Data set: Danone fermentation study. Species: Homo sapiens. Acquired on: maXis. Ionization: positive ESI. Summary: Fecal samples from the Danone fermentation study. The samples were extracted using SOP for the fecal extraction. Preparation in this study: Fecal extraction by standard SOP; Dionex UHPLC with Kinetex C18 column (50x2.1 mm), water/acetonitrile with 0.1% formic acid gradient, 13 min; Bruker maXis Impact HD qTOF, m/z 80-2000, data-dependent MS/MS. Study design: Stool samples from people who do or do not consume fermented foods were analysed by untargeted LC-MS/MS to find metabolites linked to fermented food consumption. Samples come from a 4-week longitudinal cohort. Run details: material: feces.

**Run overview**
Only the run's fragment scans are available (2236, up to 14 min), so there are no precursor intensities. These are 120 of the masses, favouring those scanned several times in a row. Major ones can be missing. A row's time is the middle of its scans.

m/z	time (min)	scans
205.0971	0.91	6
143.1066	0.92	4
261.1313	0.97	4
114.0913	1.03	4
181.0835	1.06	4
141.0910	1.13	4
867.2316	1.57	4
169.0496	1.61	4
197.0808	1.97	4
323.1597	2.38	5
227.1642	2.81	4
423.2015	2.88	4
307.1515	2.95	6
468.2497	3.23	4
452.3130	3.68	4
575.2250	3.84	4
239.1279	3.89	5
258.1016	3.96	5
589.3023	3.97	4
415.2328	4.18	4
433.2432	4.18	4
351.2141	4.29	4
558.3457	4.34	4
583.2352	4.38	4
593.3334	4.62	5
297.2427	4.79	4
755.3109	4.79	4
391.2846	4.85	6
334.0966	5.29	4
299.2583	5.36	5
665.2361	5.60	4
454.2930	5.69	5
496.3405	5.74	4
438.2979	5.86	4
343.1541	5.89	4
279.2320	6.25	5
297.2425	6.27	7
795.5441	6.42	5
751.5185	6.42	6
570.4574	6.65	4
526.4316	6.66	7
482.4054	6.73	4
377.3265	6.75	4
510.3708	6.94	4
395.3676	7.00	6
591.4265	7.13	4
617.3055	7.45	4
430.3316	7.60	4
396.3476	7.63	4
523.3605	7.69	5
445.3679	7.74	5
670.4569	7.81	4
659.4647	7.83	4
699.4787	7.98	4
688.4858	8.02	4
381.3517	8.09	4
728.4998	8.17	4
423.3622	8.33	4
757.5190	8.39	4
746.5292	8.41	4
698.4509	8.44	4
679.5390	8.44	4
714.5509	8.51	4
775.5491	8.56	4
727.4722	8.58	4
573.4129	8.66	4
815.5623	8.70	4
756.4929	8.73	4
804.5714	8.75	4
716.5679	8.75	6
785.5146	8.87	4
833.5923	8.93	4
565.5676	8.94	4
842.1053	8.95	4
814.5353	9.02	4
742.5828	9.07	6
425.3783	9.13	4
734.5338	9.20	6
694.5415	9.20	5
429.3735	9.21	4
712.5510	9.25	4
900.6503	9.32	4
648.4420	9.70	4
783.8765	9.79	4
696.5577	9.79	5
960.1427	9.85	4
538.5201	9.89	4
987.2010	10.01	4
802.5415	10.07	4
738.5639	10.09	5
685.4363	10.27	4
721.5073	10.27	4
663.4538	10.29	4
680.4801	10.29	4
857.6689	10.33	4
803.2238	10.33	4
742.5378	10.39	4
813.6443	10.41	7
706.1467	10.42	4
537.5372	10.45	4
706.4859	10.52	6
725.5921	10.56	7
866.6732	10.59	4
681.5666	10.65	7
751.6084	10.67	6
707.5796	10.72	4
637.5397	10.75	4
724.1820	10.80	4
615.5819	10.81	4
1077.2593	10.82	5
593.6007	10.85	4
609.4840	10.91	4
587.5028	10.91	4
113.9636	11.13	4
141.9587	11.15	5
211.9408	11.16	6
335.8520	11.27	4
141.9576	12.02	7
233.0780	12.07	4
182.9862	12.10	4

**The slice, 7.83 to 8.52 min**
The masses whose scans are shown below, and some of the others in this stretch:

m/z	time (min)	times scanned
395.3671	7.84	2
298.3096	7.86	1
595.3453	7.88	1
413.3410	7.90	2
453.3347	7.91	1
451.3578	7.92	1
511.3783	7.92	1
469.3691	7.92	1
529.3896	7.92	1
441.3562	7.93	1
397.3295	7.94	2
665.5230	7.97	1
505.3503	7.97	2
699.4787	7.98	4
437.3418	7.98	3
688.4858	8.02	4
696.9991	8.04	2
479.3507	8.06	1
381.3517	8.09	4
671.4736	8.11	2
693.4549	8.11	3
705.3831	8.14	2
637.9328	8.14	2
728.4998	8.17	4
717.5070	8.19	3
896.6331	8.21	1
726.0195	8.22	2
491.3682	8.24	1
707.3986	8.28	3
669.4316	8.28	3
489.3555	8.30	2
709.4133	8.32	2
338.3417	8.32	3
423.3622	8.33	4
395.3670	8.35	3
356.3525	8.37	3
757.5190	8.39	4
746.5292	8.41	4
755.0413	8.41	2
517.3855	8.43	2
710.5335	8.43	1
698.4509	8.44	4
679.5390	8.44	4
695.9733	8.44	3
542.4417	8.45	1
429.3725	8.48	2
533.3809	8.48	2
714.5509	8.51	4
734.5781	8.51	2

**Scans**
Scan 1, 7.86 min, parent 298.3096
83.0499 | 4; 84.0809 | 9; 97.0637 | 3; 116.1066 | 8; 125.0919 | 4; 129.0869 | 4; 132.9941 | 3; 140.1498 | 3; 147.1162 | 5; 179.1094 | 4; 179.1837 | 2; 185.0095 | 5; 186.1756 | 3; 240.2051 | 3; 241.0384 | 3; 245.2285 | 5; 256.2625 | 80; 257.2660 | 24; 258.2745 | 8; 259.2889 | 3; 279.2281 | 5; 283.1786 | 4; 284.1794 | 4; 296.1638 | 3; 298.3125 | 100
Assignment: C19H40NO+; most likely C19H39NO as [M+H]+. No structure assigned. This scan alone may not settle the call. Estimated probability 0.80.
Assigned peaks:
  298.3125 C19H40NO+ precursor
  256.2625 C16H34NO+ (loss of C3H6)
  116.1066 C6H14NO+
  84.0809 C5H10N+
  83.0499 C5H7O+
Possible structures for C19H39NO [M+H]+ (probability):
  11% Palmitoylisopropylamide, CCCCCCCCCCCCCCCC(=O)NC(C)C
  89% something else

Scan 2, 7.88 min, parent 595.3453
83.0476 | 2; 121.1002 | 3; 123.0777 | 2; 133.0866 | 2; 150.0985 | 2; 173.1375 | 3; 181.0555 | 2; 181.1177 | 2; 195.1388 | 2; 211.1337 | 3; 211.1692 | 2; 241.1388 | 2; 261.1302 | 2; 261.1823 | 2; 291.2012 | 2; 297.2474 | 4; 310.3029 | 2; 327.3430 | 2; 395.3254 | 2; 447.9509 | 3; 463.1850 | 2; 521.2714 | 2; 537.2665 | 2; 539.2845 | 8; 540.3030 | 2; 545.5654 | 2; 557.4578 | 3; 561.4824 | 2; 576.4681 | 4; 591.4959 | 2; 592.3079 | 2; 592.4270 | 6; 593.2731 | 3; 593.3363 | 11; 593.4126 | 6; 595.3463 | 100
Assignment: Tentative composition C30H52NaO10+. Another ion of the same compound would help confirm this.

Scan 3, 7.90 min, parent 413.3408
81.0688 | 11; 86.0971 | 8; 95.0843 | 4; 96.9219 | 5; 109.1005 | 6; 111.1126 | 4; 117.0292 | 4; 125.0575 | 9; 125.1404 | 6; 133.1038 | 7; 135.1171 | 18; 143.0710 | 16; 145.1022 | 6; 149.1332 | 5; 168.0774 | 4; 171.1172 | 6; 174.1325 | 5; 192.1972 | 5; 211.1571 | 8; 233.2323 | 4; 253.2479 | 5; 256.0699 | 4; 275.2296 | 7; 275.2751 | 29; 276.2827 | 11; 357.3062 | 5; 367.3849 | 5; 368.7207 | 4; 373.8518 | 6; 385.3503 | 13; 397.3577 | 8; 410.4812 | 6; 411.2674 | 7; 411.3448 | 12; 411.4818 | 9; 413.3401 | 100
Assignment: Small ions: 171.1172 C13H15+, 149.1332 C11H17+, 143.0710 C7H11O3+, 135.1171 C10H15+, 109.1005 C8H13+, 86.0971 C5H12N+. Commonly read as 86.0971 (leucine or isoleucine immonium), though other structures fit.

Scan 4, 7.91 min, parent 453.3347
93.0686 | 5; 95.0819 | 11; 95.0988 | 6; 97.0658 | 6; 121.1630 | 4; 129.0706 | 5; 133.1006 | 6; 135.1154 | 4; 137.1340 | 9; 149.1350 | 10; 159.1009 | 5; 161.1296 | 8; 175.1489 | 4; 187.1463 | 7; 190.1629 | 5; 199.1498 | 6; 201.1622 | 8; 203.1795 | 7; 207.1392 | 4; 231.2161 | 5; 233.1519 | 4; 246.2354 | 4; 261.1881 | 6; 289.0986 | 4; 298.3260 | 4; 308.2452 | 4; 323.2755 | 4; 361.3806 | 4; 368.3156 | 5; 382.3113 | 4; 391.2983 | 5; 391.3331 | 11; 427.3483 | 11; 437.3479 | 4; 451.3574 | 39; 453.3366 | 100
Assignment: Tentative composition C30H45O3+. This scan alone may not settle the call.

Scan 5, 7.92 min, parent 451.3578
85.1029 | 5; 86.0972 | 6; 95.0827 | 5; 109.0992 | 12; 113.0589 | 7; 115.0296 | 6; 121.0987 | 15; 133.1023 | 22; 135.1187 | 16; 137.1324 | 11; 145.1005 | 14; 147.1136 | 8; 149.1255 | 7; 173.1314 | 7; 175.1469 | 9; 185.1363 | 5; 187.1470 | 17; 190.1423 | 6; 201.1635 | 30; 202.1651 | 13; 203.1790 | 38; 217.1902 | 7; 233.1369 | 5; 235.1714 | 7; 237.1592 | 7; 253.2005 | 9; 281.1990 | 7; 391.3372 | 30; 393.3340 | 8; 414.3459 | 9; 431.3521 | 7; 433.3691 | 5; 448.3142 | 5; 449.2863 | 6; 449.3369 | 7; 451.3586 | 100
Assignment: Neutral losses: HF to 431.3521, C2H4O2 to 391.3372. Small ions: 145.1005 C11H13+, 137.1324 C10H17+, 86.0972 C5H12N+. Commonly read as 86.0972 (leucine or isoleucine immonium), though other structures fit.

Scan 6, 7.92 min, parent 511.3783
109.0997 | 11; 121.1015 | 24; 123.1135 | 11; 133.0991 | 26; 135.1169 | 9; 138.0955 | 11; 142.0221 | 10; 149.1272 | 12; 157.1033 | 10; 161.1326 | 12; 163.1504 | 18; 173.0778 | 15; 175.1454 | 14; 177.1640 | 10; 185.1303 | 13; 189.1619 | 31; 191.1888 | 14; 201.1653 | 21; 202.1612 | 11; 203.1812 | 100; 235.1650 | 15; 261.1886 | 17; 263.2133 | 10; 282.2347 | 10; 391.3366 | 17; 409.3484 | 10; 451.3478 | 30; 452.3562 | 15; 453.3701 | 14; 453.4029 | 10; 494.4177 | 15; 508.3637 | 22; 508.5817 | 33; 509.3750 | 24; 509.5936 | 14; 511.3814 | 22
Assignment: Tentative composition C33H51O4+. Some main peaks are unassigned, so the spectrum may be mixed.

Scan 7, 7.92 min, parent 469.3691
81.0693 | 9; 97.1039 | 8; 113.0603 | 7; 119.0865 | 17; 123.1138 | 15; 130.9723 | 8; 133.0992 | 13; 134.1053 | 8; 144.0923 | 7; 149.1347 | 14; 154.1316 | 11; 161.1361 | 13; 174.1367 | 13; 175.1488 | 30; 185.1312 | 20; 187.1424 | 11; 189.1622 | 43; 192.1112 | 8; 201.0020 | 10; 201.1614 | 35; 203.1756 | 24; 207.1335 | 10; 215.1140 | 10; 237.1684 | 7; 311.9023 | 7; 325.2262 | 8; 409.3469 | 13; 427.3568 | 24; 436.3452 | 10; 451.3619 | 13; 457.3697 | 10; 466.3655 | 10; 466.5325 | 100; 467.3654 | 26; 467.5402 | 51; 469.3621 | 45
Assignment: Tentative composition C31H49O3+. Some main peaks are unassigned, so the spectrum may be mixed.

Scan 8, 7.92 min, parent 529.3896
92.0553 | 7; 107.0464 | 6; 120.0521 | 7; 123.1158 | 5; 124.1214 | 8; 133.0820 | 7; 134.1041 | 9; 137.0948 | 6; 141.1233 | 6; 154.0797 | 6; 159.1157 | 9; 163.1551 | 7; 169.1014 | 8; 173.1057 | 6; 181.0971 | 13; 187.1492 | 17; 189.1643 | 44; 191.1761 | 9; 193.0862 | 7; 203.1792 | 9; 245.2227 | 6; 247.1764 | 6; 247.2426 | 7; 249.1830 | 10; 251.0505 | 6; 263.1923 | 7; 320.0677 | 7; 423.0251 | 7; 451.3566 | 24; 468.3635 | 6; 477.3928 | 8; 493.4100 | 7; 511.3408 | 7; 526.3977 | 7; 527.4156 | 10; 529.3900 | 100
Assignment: Composition C33H53O5+; not identified further.

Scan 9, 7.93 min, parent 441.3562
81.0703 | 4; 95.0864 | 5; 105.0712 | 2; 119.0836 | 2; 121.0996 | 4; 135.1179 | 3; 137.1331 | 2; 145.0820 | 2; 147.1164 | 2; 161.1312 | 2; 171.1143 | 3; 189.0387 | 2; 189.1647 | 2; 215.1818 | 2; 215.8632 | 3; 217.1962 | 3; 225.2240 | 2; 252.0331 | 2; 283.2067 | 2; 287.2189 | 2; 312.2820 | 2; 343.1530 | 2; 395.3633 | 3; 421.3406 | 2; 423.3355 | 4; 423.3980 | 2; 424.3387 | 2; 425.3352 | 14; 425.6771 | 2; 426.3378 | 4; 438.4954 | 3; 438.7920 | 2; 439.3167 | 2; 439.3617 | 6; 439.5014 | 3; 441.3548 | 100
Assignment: Small ions: 147.1164 C11H15+, 137.1331 C10H17+, 95.0864 C7H11+, 81.0703 C6H9+.

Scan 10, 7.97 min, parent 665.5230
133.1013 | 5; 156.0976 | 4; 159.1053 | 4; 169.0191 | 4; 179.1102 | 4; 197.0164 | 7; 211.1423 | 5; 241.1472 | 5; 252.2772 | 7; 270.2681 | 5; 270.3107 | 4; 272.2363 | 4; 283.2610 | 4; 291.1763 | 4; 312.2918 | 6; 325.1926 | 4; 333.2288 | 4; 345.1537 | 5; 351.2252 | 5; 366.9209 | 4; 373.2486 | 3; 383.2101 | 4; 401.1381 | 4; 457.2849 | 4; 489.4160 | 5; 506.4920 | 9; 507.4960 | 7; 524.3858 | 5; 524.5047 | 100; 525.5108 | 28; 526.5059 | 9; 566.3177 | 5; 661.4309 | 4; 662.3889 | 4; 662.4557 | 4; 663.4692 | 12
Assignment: A weak lead: PE-Cer 33:0;O3, C35H73N2O7P, [M+H]+. Estimated probability 0.58.
Assigned peaks:
  524.5047 C33H66NO3+
  506.4920 C33H64NO2+
  133.1013 C10H13+

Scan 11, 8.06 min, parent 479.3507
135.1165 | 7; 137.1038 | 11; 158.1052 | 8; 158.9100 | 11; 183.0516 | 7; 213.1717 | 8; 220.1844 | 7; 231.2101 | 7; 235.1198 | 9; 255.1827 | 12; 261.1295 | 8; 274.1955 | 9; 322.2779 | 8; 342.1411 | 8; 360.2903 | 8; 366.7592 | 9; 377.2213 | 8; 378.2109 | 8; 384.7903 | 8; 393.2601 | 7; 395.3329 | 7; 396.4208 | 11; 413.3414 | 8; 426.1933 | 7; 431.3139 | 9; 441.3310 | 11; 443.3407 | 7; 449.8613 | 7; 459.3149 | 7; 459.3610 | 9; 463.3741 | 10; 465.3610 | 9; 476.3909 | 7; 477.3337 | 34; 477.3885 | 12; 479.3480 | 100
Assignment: Tentative composition C30H48NaO3+. This scan alone may not settle the call.

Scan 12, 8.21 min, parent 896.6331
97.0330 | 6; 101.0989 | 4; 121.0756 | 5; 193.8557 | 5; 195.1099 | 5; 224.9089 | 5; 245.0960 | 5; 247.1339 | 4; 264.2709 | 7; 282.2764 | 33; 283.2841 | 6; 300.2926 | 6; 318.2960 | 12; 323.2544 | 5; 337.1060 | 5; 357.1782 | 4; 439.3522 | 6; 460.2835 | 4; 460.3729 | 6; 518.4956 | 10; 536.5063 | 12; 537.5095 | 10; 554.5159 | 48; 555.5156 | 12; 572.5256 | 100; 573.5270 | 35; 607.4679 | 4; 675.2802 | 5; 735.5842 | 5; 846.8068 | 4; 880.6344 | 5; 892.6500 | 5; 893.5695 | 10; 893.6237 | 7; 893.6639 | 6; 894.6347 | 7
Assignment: Neutral losses: C12H20O10 to 572.5256. Small ions: 121.0756 C7H9N2+.

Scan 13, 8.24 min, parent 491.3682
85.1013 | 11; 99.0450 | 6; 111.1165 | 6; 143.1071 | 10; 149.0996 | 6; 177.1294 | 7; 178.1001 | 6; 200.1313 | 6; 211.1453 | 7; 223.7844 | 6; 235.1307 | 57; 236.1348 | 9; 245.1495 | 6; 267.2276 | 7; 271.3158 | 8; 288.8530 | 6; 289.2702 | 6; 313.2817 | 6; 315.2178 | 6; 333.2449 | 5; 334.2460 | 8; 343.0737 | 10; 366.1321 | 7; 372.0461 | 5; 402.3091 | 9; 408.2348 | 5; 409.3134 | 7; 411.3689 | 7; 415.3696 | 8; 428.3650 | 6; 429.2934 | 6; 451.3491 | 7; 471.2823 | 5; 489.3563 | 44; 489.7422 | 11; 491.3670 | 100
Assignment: Small ions: 143.1071 C8H15O2+, 111.1165 C8H15+, 85.1013 C6H13+.

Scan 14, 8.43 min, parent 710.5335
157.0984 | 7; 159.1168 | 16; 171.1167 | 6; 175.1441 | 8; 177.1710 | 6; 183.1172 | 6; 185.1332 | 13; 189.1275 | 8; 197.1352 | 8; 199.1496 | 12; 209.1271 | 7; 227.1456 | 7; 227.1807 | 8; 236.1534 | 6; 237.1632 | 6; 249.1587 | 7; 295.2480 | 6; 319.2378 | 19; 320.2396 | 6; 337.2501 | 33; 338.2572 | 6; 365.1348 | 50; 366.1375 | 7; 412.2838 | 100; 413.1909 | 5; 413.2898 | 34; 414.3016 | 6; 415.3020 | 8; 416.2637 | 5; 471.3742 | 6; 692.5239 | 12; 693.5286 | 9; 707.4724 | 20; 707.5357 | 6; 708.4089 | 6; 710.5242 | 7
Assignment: Neutral losses: H2O to 692.5239. Small ions: 171.1167 C13H15+, 159.1168 C12H15+.

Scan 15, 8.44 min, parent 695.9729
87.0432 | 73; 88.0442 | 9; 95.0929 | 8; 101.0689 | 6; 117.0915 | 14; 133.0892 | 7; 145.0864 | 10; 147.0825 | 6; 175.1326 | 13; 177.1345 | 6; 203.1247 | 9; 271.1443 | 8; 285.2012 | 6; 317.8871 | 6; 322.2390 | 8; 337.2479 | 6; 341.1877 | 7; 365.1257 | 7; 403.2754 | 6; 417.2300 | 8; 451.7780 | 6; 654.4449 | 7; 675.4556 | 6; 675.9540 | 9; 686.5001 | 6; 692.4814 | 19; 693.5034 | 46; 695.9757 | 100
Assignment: Small ions: 145.0864 C7H13O3+, 117.0915 C6H13O2+, 87.0432 C4H7O2+.

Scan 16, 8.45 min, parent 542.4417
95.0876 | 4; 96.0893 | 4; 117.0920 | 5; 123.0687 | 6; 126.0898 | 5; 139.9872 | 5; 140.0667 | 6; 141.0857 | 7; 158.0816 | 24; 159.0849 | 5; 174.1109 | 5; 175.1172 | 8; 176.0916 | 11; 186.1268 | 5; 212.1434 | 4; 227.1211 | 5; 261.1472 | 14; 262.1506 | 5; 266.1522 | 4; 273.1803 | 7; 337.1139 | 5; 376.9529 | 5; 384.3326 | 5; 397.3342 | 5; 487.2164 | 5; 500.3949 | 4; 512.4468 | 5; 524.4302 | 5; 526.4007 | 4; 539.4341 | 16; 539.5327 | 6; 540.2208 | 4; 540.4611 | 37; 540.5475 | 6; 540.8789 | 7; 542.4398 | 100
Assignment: Neutral losses: H2O to 524.4302, C3H6 to 500.3949. Small ions: 158.0816 C7H12NO3+.

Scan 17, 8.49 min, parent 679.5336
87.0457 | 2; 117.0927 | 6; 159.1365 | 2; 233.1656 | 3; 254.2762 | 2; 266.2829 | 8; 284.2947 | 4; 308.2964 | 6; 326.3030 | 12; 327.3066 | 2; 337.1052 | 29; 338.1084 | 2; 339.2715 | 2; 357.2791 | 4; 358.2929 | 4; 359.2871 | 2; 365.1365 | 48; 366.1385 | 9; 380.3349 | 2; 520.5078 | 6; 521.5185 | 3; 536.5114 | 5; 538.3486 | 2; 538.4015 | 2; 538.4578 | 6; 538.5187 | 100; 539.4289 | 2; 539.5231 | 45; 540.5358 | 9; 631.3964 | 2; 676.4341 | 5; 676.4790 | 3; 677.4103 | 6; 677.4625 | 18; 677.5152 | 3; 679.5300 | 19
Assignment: Tentative composition C36H76N2O7P+.

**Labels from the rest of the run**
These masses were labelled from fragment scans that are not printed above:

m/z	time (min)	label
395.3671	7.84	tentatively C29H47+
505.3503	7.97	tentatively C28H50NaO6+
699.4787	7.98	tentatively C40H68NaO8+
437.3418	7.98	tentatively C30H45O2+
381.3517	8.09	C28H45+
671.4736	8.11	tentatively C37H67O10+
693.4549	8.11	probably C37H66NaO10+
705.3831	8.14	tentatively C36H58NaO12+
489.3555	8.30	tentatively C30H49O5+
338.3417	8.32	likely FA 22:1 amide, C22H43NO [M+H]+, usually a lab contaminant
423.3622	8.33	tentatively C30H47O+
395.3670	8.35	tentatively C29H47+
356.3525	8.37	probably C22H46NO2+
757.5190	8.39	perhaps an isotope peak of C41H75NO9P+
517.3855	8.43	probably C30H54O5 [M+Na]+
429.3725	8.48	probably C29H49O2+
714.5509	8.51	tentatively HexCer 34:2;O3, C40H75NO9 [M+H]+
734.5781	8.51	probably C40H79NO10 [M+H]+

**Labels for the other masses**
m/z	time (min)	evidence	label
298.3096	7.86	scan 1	probably C19H39NO [M+H]+
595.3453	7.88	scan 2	tentatively C30H52NaO10+
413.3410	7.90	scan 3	unknown
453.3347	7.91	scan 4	tentatively C30H45O3+
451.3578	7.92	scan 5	unknown
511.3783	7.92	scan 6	tentatively C33H51O4+ (the spectrum may be mixed)
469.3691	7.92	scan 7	tentatively C31H49O3+ (the spectrum may be mixed)
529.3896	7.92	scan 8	probably C33H53O5+
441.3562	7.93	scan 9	unknown
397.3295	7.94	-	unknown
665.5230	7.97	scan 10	tentatively PE-Cer 33:0;O3, C35H73N2O7P [M+H]+
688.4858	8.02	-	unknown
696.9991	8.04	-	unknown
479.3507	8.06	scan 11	tentatively C30H48NaO3+
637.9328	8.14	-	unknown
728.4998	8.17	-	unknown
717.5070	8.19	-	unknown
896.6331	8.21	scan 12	unknown
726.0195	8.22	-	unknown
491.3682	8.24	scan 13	unknown
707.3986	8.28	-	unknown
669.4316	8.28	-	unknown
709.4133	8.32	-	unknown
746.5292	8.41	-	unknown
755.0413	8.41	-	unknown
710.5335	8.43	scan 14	unknown
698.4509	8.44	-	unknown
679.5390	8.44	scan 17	tentatively C36H76N2O7P+
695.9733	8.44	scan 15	unknown
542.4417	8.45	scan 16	unknown
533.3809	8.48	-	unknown